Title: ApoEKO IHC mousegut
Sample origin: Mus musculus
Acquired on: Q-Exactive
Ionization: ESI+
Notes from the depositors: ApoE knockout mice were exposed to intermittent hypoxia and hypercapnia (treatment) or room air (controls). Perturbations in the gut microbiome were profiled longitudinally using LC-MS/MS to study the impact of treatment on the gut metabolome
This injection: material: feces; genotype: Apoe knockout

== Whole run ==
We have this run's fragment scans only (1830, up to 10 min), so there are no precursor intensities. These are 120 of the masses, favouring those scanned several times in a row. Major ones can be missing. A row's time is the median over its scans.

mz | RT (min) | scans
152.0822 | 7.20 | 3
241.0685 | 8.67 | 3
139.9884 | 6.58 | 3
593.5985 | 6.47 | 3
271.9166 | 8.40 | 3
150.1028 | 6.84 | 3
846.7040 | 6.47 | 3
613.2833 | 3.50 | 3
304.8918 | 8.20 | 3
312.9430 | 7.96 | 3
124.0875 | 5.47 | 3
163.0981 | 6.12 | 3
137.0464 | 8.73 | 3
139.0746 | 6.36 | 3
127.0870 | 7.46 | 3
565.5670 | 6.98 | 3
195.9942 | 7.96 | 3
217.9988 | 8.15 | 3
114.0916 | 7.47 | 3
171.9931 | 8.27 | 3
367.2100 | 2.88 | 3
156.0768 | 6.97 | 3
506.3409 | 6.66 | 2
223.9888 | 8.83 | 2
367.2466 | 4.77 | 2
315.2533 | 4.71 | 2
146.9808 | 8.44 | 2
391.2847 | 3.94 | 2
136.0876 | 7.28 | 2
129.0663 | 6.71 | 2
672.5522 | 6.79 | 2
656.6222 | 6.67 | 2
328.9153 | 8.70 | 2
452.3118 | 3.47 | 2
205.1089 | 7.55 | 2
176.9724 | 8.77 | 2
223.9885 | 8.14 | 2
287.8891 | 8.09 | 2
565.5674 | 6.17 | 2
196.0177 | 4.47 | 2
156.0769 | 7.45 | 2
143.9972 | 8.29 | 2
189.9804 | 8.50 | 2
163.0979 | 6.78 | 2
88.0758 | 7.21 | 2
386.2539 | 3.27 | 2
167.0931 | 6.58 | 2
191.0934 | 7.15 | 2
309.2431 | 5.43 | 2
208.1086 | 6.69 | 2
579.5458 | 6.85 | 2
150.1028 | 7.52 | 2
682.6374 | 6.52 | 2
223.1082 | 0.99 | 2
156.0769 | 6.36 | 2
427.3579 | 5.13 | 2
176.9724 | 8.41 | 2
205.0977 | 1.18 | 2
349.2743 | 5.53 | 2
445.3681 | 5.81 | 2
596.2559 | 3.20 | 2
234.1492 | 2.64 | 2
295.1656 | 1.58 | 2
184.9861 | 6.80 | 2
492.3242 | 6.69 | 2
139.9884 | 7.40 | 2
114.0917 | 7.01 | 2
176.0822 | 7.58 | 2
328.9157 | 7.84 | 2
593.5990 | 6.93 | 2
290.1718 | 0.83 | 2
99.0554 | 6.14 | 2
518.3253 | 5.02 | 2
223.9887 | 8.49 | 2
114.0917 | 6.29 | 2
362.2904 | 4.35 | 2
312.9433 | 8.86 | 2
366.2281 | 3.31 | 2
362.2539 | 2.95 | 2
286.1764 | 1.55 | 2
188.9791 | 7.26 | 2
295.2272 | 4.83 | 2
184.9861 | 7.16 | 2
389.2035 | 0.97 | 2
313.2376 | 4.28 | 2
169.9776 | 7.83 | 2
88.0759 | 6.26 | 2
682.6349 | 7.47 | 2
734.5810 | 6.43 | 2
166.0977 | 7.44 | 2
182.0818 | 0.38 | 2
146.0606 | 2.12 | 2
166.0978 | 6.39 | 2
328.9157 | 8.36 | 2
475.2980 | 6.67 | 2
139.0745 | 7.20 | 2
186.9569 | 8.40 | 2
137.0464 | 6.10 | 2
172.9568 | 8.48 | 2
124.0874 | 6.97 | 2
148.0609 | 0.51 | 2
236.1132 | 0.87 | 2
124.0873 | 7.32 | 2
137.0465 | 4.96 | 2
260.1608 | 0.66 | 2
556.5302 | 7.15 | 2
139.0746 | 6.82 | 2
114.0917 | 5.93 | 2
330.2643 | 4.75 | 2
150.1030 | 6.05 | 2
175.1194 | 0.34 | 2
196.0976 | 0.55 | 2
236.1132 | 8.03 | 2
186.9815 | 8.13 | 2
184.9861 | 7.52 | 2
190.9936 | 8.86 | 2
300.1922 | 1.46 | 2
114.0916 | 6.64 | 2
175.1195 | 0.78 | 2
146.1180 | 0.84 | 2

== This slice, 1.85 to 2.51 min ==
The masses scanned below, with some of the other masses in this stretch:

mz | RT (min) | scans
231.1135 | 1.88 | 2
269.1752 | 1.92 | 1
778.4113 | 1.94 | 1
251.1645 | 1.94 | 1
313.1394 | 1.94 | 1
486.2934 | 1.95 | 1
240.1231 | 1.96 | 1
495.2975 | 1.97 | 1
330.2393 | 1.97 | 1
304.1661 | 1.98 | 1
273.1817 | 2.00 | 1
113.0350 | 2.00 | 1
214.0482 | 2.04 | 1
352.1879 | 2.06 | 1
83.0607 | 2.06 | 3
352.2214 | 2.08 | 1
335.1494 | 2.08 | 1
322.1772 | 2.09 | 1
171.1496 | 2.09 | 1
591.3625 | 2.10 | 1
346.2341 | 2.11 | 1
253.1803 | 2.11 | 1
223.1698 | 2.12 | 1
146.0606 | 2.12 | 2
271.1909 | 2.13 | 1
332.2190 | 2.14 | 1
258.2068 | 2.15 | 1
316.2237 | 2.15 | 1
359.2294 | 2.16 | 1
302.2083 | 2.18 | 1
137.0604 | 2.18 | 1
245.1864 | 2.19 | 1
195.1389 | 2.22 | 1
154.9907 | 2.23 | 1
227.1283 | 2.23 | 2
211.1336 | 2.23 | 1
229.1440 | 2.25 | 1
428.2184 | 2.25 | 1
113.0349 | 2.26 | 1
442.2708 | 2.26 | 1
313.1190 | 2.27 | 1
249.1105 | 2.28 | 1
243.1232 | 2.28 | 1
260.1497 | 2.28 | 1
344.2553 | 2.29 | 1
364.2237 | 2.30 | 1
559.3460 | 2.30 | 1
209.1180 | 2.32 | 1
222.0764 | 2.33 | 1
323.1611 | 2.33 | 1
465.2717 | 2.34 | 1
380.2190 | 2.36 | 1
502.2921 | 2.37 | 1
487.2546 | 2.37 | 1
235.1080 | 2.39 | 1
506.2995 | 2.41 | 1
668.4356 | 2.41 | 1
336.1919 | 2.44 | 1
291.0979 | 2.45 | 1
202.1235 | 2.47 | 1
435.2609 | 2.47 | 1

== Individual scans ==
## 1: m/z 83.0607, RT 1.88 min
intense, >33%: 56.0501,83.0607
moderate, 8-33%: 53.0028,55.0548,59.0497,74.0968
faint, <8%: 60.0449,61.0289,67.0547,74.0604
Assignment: Tentatively Fomepizole, Cc1cn[nH]c1 (C4H6N2, [M+H]+).
Candidates for C4H6N2 [M+H]+, with the chance of each:
Fomepizole, Cc1cn[nH]c1 0.62
4-methylimidazole, Cc1cnc[nH]1 0.06
something else 0.32
Annotated peaks:
56.0501 = C3H6N+ (HCN lost)
83.0607 = C4H7N2+ precursor

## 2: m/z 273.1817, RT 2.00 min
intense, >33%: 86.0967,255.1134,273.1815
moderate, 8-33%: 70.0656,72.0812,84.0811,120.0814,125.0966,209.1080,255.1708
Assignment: Ion formula probably C13H25N2O4+.
Annotated peaks:
70.0656 = C4H8N+
72.0812 = C4H10N+
84.0811 = C5H10N+ (C8H15NO4 lost)
86.0967 = C5H12N+ (C8H13NO4 lost)
120.0814 = C8H10N+
125.0966 = C8H13O+ (C5H12N2O3 lost)
255.1708 = C13H23N2O3+ (H2O lost)
273.1815 = C13H25N2O4+ precursor

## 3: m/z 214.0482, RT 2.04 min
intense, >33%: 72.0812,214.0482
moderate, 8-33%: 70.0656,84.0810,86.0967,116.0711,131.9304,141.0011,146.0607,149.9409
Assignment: Ion formula probably C10H9NNaO3+.

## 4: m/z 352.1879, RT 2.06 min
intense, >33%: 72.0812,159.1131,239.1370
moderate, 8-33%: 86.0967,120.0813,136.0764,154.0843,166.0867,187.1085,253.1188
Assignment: [M+H]+ of C17H25N3O5; a weak lead is Val-Ser-Phe, CC(C)C(N)C(=O)NC(CO)C(=O)NC(Cc1ccccc1)C(=O)O or something close to it. Class: Polypeptides.
Annotated peaks:
72.0812 = C4H10N+
86.0967 = C5H12N+
120.0813 = C8H10N+
136.0764 = C8H10NO+
159.1131 = C7H15N2O2+ (C10H11NO3 lost)
166.0867 = C9H12NO2+ (C8H14N2O3 lost)
187.1085 = C8H15N2O3+ (C9H11NO2 lost)
253.1188 = C12H17N2O4+ (C5H9NO lost)

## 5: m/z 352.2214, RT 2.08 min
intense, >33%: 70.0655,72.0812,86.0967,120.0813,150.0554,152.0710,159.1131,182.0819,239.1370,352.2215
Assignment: Likely formula C16H31N3O4 ([M+Na]+, ion C16H31N3NaO4+). This scan alone may not settle the call.
Annotated peaks:
70.0655 = C4H8N+
72.0812 = C4H10N+
86.0967 = C5H12N+
120.0813 = C8H10N+
150.0554 = C8H8NO2+
152.0710 = C8H10NO2+
159.1131 = C7H15N2O2+ (C9H16NNaO2 lost)
182.0819 = C9H12NO3+
239.1370 = C10H20N2NaO3+ (C6H11NO lost)
352.2215 = C16H31N3NaO4+ precursor

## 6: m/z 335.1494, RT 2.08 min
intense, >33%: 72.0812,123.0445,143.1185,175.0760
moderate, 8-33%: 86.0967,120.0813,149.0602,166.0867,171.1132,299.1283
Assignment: Losses from the precursor: 2 H2O to 299.1283. By mass alone: 171.1132 C8H15N2O2+, 143.1185 C7H15N2O+, 123.0445 C7H7O2+, 120.0813 C8H10N+, 86.0967 C5H12N+, 72.0812 C4H10N+. Often a marker: 120.0813 (phenylalanine immonium), 86.0967 (leucine or isoleucine immonium); isomers are possible.

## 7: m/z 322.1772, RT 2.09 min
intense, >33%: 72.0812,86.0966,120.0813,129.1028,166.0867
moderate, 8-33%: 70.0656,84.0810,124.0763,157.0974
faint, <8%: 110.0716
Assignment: [M+H]+ of C16H23N3O4; a weak lead is Val-Gly-Phe, CC(C)C(N)C(=O)NCC(=O)NC(Cc1ccccc1)C(=O)O or something close to it.
Annotated peaks:
70.0656 = C4H8N+
72.0812 = C4H10N+
84.0810 = C5H10N+
86.0966 = C5H12N+
110.0716 = C5H8N3+
120.0813 = C8H10N+
124.0763 = C7H10NO+ (C9H14N2O3 lost)
129.1028 = C6H13N2O+ (C10H11NO3 lost)
157.0974 = C7H13N2O2+ (C9H11NO2 lost)
166.0867 = C9H12NO2+ (C7H12N2O2 lost)

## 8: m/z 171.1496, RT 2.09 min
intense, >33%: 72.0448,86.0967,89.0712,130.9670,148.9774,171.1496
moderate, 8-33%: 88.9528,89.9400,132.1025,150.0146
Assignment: Ion formula C9H19N2O+; adduct and structure open. Much of the strong signal is not assigned to this ion.

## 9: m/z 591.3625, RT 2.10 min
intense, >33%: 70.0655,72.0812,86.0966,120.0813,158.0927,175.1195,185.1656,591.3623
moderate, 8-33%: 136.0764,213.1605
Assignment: By mass alone: 158.0927 C6H12N3O2+, 136.0764 C8H10NO+, 120.0813 C8H10N+, 86.0966 C5H12N+, 72.0812 C4H10N+, 70.0655 C4H8N+. Often a marker: 136.0764 (tyrosine immonium), 120.0813 (phenylalanine immonium), 86.0966 (leucine or isoleucine immonium); isomers are possible.

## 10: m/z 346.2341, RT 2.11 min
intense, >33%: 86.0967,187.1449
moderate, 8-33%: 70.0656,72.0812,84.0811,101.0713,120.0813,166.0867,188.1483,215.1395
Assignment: Likely formula C16H31N3O5 ([M+H]+, ion C16H32N3O5+).
Candidates for C16H31N3O5 [M+H]+, with the chance of each:
Thr-Ile-Ile, CCC(C)C(NC(=O)C(NC(=O)C(N)C(C)O)C(C)CC)C(=O)O 0.18
Thr-Leu-Ile, CCC(C)C(NC(=O)C(CC(C)C)NC(=O)C(N)C(C)O)C(=O)O 0.05
Thr-Ile-Leu, CCC(C)C(NC(=O)C(N)C(C)O)C(=O)NC(CC(C)C)C(=O)O 0.04
something else 0.73
Annotated peaks:
70.0656 = C4H8N+
72.0812 = C4H10N+
84.0811 = C5H10N+
86.0967 = C5H12N+
101.0713 = C4H9N2O+
120.0813 = C8H10N+
166.0867 = C9H12NO2+
187.1449 = C9H19N2O2+ (C7H13NO3 lost)
215.1395 = C10H19N2O3+ (C6H13NO2 lost)

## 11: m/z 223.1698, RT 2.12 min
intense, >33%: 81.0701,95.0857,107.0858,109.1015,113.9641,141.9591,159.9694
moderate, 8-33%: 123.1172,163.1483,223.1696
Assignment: Likely formula C14H22O2 ([M+H]+, ion C14H23O2+).
Annotated peaks:
81.0701 = C6H9+ (C8H14O2 lost)
95.0857 = C7H11+ (C7H12O2 lost)
107.0858 = C8H11+ (C6H12O2 lost)
109.1015 = C8H13+ (C6H10O2 lost)
123.1172 = C9H15+ (C5H8O2 lost)
163.1483 = C12H19+ (C2H4O2 lost)
223.1696 = C14H23O2+ precursor

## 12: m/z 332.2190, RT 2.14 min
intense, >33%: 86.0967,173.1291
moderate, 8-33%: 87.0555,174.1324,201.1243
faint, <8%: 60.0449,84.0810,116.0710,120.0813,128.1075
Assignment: Likely formula C15H29N3O5 ([M+H]+, ion C15H30N3O5+). Class: Carboxylic acids and derivatives.
Candidates for C15H29N3O5 [M+H]+, with the chance of each:
Ser-Ile-Ile, CCC(C)C(NC(=O)C(NC(=O)C(N)CO)C(C)CC)C(=O)O 0.16
Ser-Ile-Leu, CCC(C)C(NC(=O)C(N)CO)C(=O)NC(CC(C)C)C(=O)O 0.10
Ser-Leu-Leu, CC(C)CC(NC(=O)C(CC(C)C)NC(=O)C(N)CO)C(=O)O 0.04
Ser-Leu-Ile, CCC(C)C(NC(=O)C(CC(C)C)NC(=O)C(N)CO)C(=O)O 0.04
something else 0.66
Annotated peaks:
60.0449 = C2H6NO+
84.0810 = C5H10N+
86.0967 = C5H12N+
87.0555 = C3H7N2O+
116.0710 = C5H10NO2+
120.0813 = C8H10N+
128.1075 = C7H14NO+
173.1291 = C8H17N2O2+ (C7H13NO3 lost)
201.1243 = C9H17N2O3+ (C6H13NO2 lost)

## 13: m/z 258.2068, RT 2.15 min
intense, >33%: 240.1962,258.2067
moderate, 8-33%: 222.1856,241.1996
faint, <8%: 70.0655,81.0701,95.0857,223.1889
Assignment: Likely formula C14H27NO3 ([M+H]+, ion C14H28NO3+).
Candidates for C14H27NO3 [M+H]+, with the chance of each:
CC1NC(CCCCCCCC(=O)O)CCC1O 0.21
something else 0.79
Annotated peaks:
70.0655 = C4H8N+ (C10H20O3 lost)
95.0857 = C7H11+ (C7H17NO3 lost)
222.1856 = C14H24NO+ (2 H2O lost)
240.1962 = C14H26NO2+ (H2O lost)
258.2067 = C14H28NO3+ precursor

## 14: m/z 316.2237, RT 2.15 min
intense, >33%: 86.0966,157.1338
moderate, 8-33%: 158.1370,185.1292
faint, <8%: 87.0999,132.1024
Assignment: Likely formula C15H29N3O4 ([M+H]+, ion C15H30N3O4+).
Candidates for C15H29N3O4 [M+H]+, with the chance of each:
Ala-Ile-Ile, CCC(C)C(NC(=O)C(NC(=O)C(C)N)C(C)CC)C(=O)O 0.08
Ala-Ile-Leu, CCC(C)C(NC(=O)C(C)N)C(=O)NC(CC(C)C)C(=O)O 0.06
Ala-Leu-Ile, CCC(C)C(NC(=O)C(CC(C)C)NC(=O)C(C)N)C(=O)O 0.05
Ala-Leu-Leu, CC(C)CC(NC(=O)C(CC(C)C)NC(=O)C(C)N)C(=O)O 0.03
something else 0.78
Annotated peaks:
86.0966 = C5H12N+
132.1024 = C6H14NO2+ (C9H16N2O2 lost)
157.1338 = C8H17N2O+ (C7H13NO3 lost)
185.1292 = C9H17N2O2+ (C6H13NO2 lost)

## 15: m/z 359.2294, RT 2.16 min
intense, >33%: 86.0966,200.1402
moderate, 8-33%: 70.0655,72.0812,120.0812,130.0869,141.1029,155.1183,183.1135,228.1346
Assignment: [M+H]+ of C16H30N4O5; a weak lead is Asn-Leu-Ile, CCC(C)C(NC(=O)C(CC(C)C)NC(=O)C(N)CC(N)=O)C(=O)O or something close to it.
Annotated peaks:
70.0655 = C4H8N+
72.0812 = C4H10N+
86.0966 = C5H12N+
120.0812 = C8H10N+
130.0869 = C6H12NO2+
141.1029 = C7H13N2O+
155.1183 = C8H15N2O+
183.1135 = C9H15N2O2+ (C7H16N2O3 lost)
200.1402 = C9H18N3O2+ (C7H13NO3 lost)
228.1346 = C10H18N3O3+ (C6H13NO2 lost)

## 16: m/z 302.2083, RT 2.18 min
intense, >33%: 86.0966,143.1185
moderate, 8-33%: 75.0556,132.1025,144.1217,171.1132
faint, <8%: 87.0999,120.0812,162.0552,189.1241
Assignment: Likely formula C14H27N3O4 ([M+H]+, ion C14H28N3O4+).
Candidates for C14H27N3O4 [M+H]+, with the chance of each:
Gly-Ile-Ile, CCC(C)C(NC(=O)C(NC(=O)CN)C(C)CC)C(=O)O 0.17
Gly-Leu-Ile, CCC(C)C(NC(=O)C(CC(C)C)NC(=O)CN)C(=O)O 0.05
Gly-Ile-Leu, CCC(C)C(NC(=O)CN)C(=O)NC(CC(C)C)C(=O)O 0.04
something else 0.74
Annotated peaks:
75.0556 = C2H7N2O+
86.0966 = C5H12N+
132.1025 = C6H14NO2+ (C8H14N2O2 lost)
143.1185 = C7H15N2O+ (C7H13NO3 lost)
162.0552 = C9H8NO2+
171.1132 = C8H15N2O2+ (C6H13NO2 lost)
189.1241 = C8H17N2O3+ (C6H11NO lost)

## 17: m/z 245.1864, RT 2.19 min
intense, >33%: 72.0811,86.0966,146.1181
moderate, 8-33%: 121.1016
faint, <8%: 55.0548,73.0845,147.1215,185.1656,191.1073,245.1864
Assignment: Likely formula C12H24N2O3 ([M+H]+, ion C12H25N2O3+).
Annotated peaks:
55.0548 = C4H7+ (C8H18N2O3 lost)
72.0811 = C4H10N+ (C8H15NO3 lost)
86.0966 = C5H12N+ (C7H13NO3 lost)
121.1016 = C9H13+
146.1181 = C7H16NO2+ (C5H9NO lost)
245.1864 = C12H25N2O3+ precursor

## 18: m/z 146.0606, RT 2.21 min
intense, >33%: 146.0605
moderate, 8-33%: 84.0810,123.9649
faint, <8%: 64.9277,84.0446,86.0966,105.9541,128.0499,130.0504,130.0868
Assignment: Ion formula probably C9H8NO+.

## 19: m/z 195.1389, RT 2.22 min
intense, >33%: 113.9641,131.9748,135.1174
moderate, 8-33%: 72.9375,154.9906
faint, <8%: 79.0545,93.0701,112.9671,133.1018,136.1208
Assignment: Likely formula C12H18O2 ([M+H]+, ion C12H19O2+). Much of the strong signal is not assigned to this ion.

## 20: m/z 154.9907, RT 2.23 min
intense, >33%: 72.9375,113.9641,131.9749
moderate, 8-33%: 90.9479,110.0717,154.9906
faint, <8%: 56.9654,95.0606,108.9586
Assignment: Reads as inorganic or metal-containing ion.

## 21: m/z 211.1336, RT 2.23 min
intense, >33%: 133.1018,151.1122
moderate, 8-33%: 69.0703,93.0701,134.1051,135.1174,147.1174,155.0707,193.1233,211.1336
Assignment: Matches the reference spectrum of Jasmonic acid. Formula C12H18O3, ion [M+H]+, structure C(=O)(O)CC1CCC(=O)C1CC=CCC. No standard was run, so an isomer is possible.
Annotated peaks:
69.0703 = C5H9+ (piece *CC=CCC)
93.0701 = C7H9+ (C5H10O3 lost)
133.1018 = C10H13+ (C2H6O3 lost)
147.1174 = C11H15+ (CH2O2 + H2O lost)
151.1122 = C10H15O+ (piece *C1CCC(=O)C1CC=CCC)
155.0707 = C8H11O3+ (piece *CC1C(=O)CCC1CC(=O)O)
193.1233 = C12H17O2+ (H2O lost)
211.1336 = C12H19O3+ precursor

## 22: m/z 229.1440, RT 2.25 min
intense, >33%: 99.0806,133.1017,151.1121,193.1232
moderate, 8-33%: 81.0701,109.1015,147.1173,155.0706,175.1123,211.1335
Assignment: Ion C12H21O4+; neutral C12H20O4, RDBE 3; structure open.
Annotated peaks:
81.0701 = C6H9+ (C6H12O4 lost)
99.0806 = C6H11O+ (C6H10O3 lost)
109.1015 = C8H13+ (C4H8O4 lost)
133.1017 = C10H13+
147.1173 = C11H15+
151.1121 = C10H15O+ (C2H6O3 lost)
155.0706 = C8H11O3+ (C4H10O lost)
175.1123 = C12H15O+ (3 H2O lost)
193.1232 = C12H17O2+ (2 H2O lost)
211.1335 = C12H19O3+ (H2O lost)

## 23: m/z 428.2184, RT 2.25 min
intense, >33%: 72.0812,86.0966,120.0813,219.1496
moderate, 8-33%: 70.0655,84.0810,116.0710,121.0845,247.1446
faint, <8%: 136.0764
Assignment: [M+H]+ of C23H29N3O5; a weak lead is Val-Phe-Tyr, CC(C)C(N)C(=O)NC(Cc1ccccc1)C(=O)NC(Cc1ccc(O)cc1)C(=O)O or something close to it.
Annotated peaks:
70.0655 = C4H8N+
72.0812 = C4H10N+
84.0810 = C5H10N+
86.0966 = C5H12N+
116.0710 = C5H10NO2+
120.0813 = C8H10N+
136.0764 = C8H10NO+
219.1496 = C13H19N2O+
247.1446 = C14H19N2O2+ (C9H11NO3 lost)

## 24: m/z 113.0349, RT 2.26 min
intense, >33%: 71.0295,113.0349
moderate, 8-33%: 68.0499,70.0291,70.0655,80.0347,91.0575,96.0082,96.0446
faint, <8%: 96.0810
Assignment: Ion formula C4H5N2O2+; adduct and structure open. Much of the strong signal is not assigned to this ion.

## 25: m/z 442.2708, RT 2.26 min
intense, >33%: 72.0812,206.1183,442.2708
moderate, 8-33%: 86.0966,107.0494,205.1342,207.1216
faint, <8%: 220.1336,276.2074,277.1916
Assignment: Likely formula C25H35N3O4 ([M+H]+, ion C25H36N3O4+).
Candidates for C25H35N3O4 [M+H]+, with the chance of each:
NCCCCN(CCCNC(=O)CCc1ccc(O)cc1)C(=O)CCc1ccc(O)cc1 (in silico) 0.17
O=C(CCc1ccc(O)cc1)NCCCCNCCCNC(=O)CCc1ccc(O)cc1 (in silico) 0.03
something else 0.80
Annotated peaks:
72.0812 = C4H10N+
86.0966 = C5H12N+
107.0494 = C7H7O+
205.1342 = C12H17N2O+
206.1183 = C12H16NO2+
220.1336 = C13H18NO2+
276.2074 = C16H26N3O+ (C9H10O3 lost)
277.1916 = C16H25N2O2+ (C9H11NO2 lost)
442.2708 = C25H36N3O4+ precursor

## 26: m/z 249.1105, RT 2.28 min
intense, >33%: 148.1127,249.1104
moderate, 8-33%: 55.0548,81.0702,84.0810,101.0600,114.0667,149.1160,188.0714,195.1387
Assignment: By mass alone: 114.0667 C4H8N3O+, 101.0600 C5H9O2+, 84.0810 C5H10N+, 81.0702 C6H9+, 55.0548 C4H7+. Often a marker: 84.0810 (lysine or pipecolate immonium); isomers are possible.

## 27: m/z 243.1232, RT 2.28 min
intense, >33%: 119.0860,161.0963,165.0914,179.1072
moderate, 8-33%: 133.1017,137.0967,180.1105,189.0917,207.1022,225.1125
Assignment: Ion formula C12H19O5+; adduct and structure open.
Annotated peaks:
119.0860 = C9H11+ (C3H8O5 lost)
133.1017 = C10H13+ (C2H6O5 lost)
137.0967 = C9H13O+ (C3H6O4 lost)
161.0963 = C11H13O+
165.0914 = C10H13O2+ (C2H6O3 lost)
179.1072 = C11H15O2+ (CH2O2 + H2O lost)
189.0917 = C12H13O2+ (3 H2O lost)
207.1022 = C12H15O3+ (2 H2O lost)
225.1125 = C12H17O4+ (H2O lost)

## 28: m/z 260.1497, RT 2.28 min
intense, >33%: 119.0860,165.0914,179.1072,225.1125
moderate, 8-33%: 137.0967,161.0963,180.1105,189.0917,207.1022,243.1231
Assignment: Ion formula C12H22NO5+; adduct and structure open.
Annotated peaks:
119.0860 = C9H11+
137.0967 = C9H13O+ (C3H9NO4 lost)
161.0963 = C11H13O+
165.0914 = C10H13O2+
179.1072 = C11H15O2+
189.0917 = C12H13O2+
207.1022 = C12H15O3+ (2 H2O + NH3 lost)
225.1125 = C12H17O4+ (H2O + NH3 lost)
243.1231 = C12H19O5+ (NH3 lost)

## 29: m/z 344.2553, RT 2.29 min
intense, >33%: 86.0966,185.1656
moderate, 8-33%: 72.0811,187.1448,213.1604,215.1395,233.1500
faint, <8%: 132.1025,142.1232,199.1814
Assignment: Likely formula C17H33N3O4 ([M+H]+, ion C17H34N3O4+).
Candidates for C17H33N3O4 [M+H]+, with the chance of each:
Val-Ile-Ile, CCC(C)C(NC(=O)C(NC(=O)C(N)C(C)C)C(C)CC)C(=O)O 0.06
Val-Ile-Leu, CCC(C)C(NC(=O)C(N)C(C)C)C(=O)NC(CC(C)C)C(=O)O 0.04
Val-Leu-Ile, CCC(C)C(NC(=O)C(CC(C)C)NC(=O)C(N)C(C)C)C(=O)O 0.03
something else 0.87
Annotated peaks:
72.0811 = C4H10N+
86.0966 = C5H12N+
132.1025 = C6H14NO2+
142.1232 = C8H16NO+
185.1656 = C10H21N2O+ (C7H13NO3 lost)
187.1448 = C9H19N2O2+ (C8H15NO2 lost)
199.1814 = C11H23N2O+ (C6H11NO3 lost)
213.1604 = C11H21N2O2+ (C6H13NO2 lost)
215.1395 = C10H19N2O3+ (C7H15NO lost)
233.1500 = C10H21N2O4+ (C7H13N lost)

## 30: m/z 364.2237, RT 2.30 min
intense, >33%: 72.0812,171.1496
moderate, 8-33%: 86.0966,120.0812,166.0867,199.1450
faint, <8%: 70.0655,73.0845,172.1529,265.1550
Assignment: Likely Val-Val-Phe, CC(C)C(N)C(=O)NC(C(=O)NC(Cc1ccccc1)C(=O)O)C(C)C or a close isomer (C19H29N3O4, [M+H]+).
Annotated peaks:
72.0812 = C4H10N+
86.0966 = C5H12N+
120.0812 = C8H10N+
166.0867 = C9H12NO2+ (C10H18N2O2 lost)
171.1496 = C9H19N2O+ (C10H11NO3 lost)
199.1450 = C10H19N2O2+ (C9H11NO2 lost)

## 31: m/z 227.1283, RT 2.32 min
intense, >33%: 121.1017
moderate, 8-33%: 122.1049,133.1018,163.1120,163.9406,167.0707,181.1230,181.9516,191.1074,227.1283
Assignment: Ion formula C12H19O4+; adduct and structure open.
Annotated peaks:
121.1017 = C9H13+ (C3H6O4 lost)
133.1018 = C10H13+ (C2H6O4 lost)
163.1120 = C11H15O+ (CH2O2 + H2O lost)
167.0707 = C9H11O3+ (C3H8O lost)
181.1230 = C11H17O2+ (CH2O2 lost)
191.1074 = C12H15O2+ (2 H2O lost)
227.1283 = C12H19O4+ precursor

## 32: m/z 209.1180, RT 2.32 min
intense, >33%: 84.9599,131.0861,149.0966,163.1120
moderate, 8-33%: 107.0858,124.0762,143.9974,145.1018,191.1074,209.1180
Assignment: Ion formula C12H17O3+; adduct and structure open.
Annotated peaks:
107.0858 = C8H11+ (C4H6O3 lost)
131.0861 = C10H11+ (C2H6O3 lost)
145.1018 = C11H13+ (CH2O2 + H2O lost)
149.0966 = C10H13O+ (C2H4O2 lost)
163.1120 = C11H15O+ (CH2O2 lost)
191.1074 = C12H15O2+ (H2O lost)
209.1180 = C12H17O3+ precursor

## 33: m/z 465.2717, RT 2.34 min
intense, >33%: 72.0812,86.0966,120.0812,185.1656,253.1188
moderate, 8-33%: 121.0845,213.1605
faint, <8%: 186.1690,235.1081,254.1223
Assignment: Ion formula C23H37N4O6+; adduct and structure open.
Annotated peaks:
72.0812 = C4H10N+
86.0966 = C5H12N+
120.0812 = C8H10N+
185.1656 = C10H21N2O+
213.1605 = C11H21N2O2+
235.1081 = C12H15N2O3+
253.1188 = C12H17N2O4+

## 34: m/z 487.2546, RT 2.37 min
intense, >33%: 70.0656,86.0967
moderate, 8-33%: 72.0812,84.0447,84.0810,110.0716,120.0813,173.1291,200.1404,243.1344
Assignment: By mass alone: 173.1291 C8H17N2O2+, 120.0813 C8H10N+, 110.0716 C5H8N3+, 86.0967 C5H12N+, 84.0810 C5H10N+, 84.0447 C4H6NO+, 72.0812 C4H10N+, 70.0656 C4H8N+. Often a marker: 120.0813 (phenylalanine immonium), 86.0967 (leucine or isoleucine immonium), 84.0810 (lysine or pipecolate immonium); isomers are possible.

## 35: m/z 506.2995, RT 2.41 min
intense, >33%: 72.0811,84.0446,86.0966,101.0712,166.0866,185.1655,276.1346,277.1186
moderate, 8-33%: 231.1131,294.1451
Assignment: Likely formula C25H39N5O6 ([M+H]+, ion C25H40N5O6+).
Candidates for C25H39N5O6 [M+H]+, with the chance of each:
CCC(C)C(N)C(=O)NC(C(=O)NC(CCC(N)=O)C(=O)NC(Cc1ccccc1)C(=O)O)C(C)C (in silico) 0.20
something else 0.80
Annotated peaks:
72.0811 = C4H10N+
84.0446 = C4H6NO+
86.0966 = C5H12N+
101.0712 = C4H9N2O+
166.0866 = C9H12NO2+
185.1655 = C10H21N2O+
231.1131 = C13H15N2O2+
276.1346 = C14H18N3O3+
277.1186 = C14H17N2O4+
294.1451 = C14H20N3O4+

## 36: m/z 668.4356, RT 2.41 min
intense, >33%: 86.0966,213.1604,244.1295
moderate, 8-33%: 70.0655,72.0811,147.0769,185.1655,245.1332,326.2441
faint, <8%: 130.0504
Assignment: Likely formula C32H57N7O8 ([M+H]+, ion C32H58N7O8+).
Annotated peaks:
70.0655 = C4H8N+
72.0811 = C4H10N+
86.0966 = C5H12N+
130.0504 = C5H8NO3+
147.0769 = C5H11N2O3+
185.1655 = C10H21N2O+
213.1604 = C11H21N2O2+
244.1295 = C10H18N3O4+
326.2441 = C17H32N3O3+

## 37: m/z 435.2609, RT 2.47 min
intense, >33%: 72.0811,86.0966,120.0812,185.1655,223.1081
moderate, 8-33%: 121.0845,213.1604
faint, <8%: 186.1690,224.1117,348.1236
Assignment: Likely formula C22H34N4O5 ([M+H]+, ion C22H35N4O5+).
Candidates for C22H34N4O5 [M+H]+, with the chance of each:
CC(C)CC(NC(=O)C(N)C(C)C)C(=O)NC(Cc1ccccc1)C(=O)NCC(=O)O (in silico) 0.12
CCC(C)C(NC(=O)C(N)C(C)C)C(=O)NC(Cc1ccccc1)C(=O)NCC(=O)O (in silico) 0.03
something else 0.85
Annotated peaks:
72.0811 = C4H10N+
86.0966 = C5H12N+
120.0812 = C8H10N+
185.1655 = C10H21N2O+
213.1604 = C11H21N2O2+
223.1081 = C11H15N2O3+

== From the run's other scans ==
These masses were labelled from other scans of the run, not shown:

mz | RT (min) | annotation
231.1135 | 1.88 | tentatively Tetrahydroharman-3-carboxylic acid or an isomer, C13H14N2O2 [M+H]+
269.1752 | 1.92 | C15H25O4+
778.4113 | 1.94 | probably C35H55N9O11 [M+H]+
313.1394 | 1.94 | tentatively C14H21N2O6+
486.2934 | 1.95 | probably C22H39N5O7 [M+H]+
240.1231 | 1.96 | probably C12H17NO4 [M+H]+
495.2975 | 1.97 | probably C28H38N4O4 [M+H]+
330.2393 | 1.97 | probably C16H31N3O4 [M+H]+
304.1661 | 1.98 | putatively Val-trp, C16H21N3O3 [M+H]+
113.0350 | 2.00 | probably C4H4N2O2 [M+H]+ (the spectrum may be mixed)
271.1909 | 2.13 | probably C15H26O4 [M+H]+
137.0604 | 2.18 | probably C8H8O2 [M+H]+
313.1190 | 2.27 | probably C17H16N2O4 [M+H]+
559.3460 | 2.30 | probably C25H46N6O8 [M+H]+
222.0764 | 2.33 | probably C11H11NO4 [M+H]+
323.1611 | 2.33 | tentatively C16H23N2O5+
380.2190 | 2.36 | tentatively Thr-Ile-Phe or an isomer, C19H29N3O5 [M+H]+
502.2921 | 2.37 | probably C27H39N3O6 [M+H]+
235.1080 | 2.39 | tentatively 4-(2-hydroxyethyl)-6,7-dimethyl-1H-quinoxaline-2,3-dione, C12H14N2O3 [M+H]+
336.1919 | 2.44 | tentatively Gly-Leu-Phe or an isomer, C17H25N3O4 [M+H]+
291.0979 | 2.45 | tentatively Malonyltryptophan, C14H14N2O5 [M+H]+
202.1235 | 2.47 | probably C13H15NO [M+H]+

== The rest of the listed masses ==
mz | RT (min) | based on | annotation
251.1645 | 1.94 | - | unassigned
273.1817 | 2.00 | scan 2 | tentatively C13H25N2O4+
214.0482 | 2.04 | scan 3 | tentatively C10H9NNaO3+
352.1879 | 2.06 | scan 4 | tentatively Val-Ser-Phe or an isomer, C17H25N3O5 [M+H]+
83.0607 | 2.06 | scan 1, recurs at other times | tentatively Fomepizole, C4H6N2 [M+H]+ (perhaps background, or a peak's tail)
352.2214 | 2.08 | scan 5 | probably C16H31N3O4 [M+Na]+
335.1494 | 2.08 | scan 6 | unassigned
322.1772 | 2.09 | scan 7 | tentatively Val-Gly-Phe or an isomer, C16H23N3O4 [M+H]+
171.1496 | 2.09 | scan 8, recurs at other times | probably C9H19N2O+ (the spectrum may be mixed) (perhaps background, or a peak's tail)
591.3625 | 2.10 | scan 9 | unassigned
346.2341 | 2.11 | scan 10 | probably C16H31N3O5 [M+H]+
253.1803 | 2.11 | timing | probably [M+H-H2O]+ of the molecule that gives 271.1909 (C15H26O4)
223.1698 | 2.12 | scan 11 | probably C14H22O2 [M+H]+
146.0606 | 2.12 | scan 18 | tentatively C9H8NO+
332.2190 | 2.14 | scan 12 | probably C15H29N3O5 [M+H]+
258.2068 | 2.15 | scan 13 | probably C14H27NO3 [M+H]+
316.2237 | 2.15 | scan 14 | probably C15H29N3O4 [M+H]+
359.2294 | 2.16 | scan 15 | tentatively Asn-Leu-Ile or an isomer, C16H30N4O5 [M+H]+
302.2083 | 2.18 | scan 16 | probably C14H27N3O4 [M+H]+
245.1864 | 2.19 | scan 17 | probably C12H24N2O3 [M+H]+
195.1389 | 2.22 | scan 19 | probably C12H18O2 [M+H]+ (the spectrum may be mixed)
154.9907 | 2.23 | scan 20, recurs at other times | probably an inorganic or metal-containing ion (perhaps background, or a peak's tail)
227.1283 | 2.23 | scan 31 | C12H19O4+
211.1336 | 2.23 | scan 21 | putatively Jasmonic acid, C12H18O3 [M+H]+
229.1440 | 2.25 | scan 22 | C12H21O4+
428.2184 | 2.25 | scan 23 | tentatively Val-Phe-Tyr or an isomer, C23H29N3O5 [M+H]+
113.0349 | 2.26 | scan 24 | probably C4H5N2O2+ (the spectrum may be mixed)
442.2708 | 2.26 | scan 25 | probably C25H35N3O4 [M+H]+
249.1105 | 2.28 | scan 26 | unassigned
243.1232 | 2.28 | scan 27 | C12H19O5+
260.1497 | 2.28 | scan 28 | C12H22NO5+
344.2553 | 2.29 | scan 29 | probably C17H33N3O4 [M+H]+
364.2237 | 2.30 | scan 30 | likely Val-Val-Phe or an isomer, C19H29N3O4 [M+H]+
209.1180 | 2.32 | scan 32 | C12H17O3+
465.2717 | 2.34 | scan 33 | C23H37N4O6+
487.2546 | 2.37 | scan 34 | unassigned
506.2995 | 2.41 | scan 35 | probably C25H39N5O6 [M+H]+
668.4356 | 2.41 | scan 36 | probably C32H57N7O8 [M+H]+
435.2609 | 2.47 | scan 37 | probably C22H34N4O5 [M+H]+

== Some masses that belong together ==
- At 2.13 min, 2 masses probably come from one molecule, C15H26O4: 271.1909 [M+H]+ and 253.1803 [M+H-H2O]+.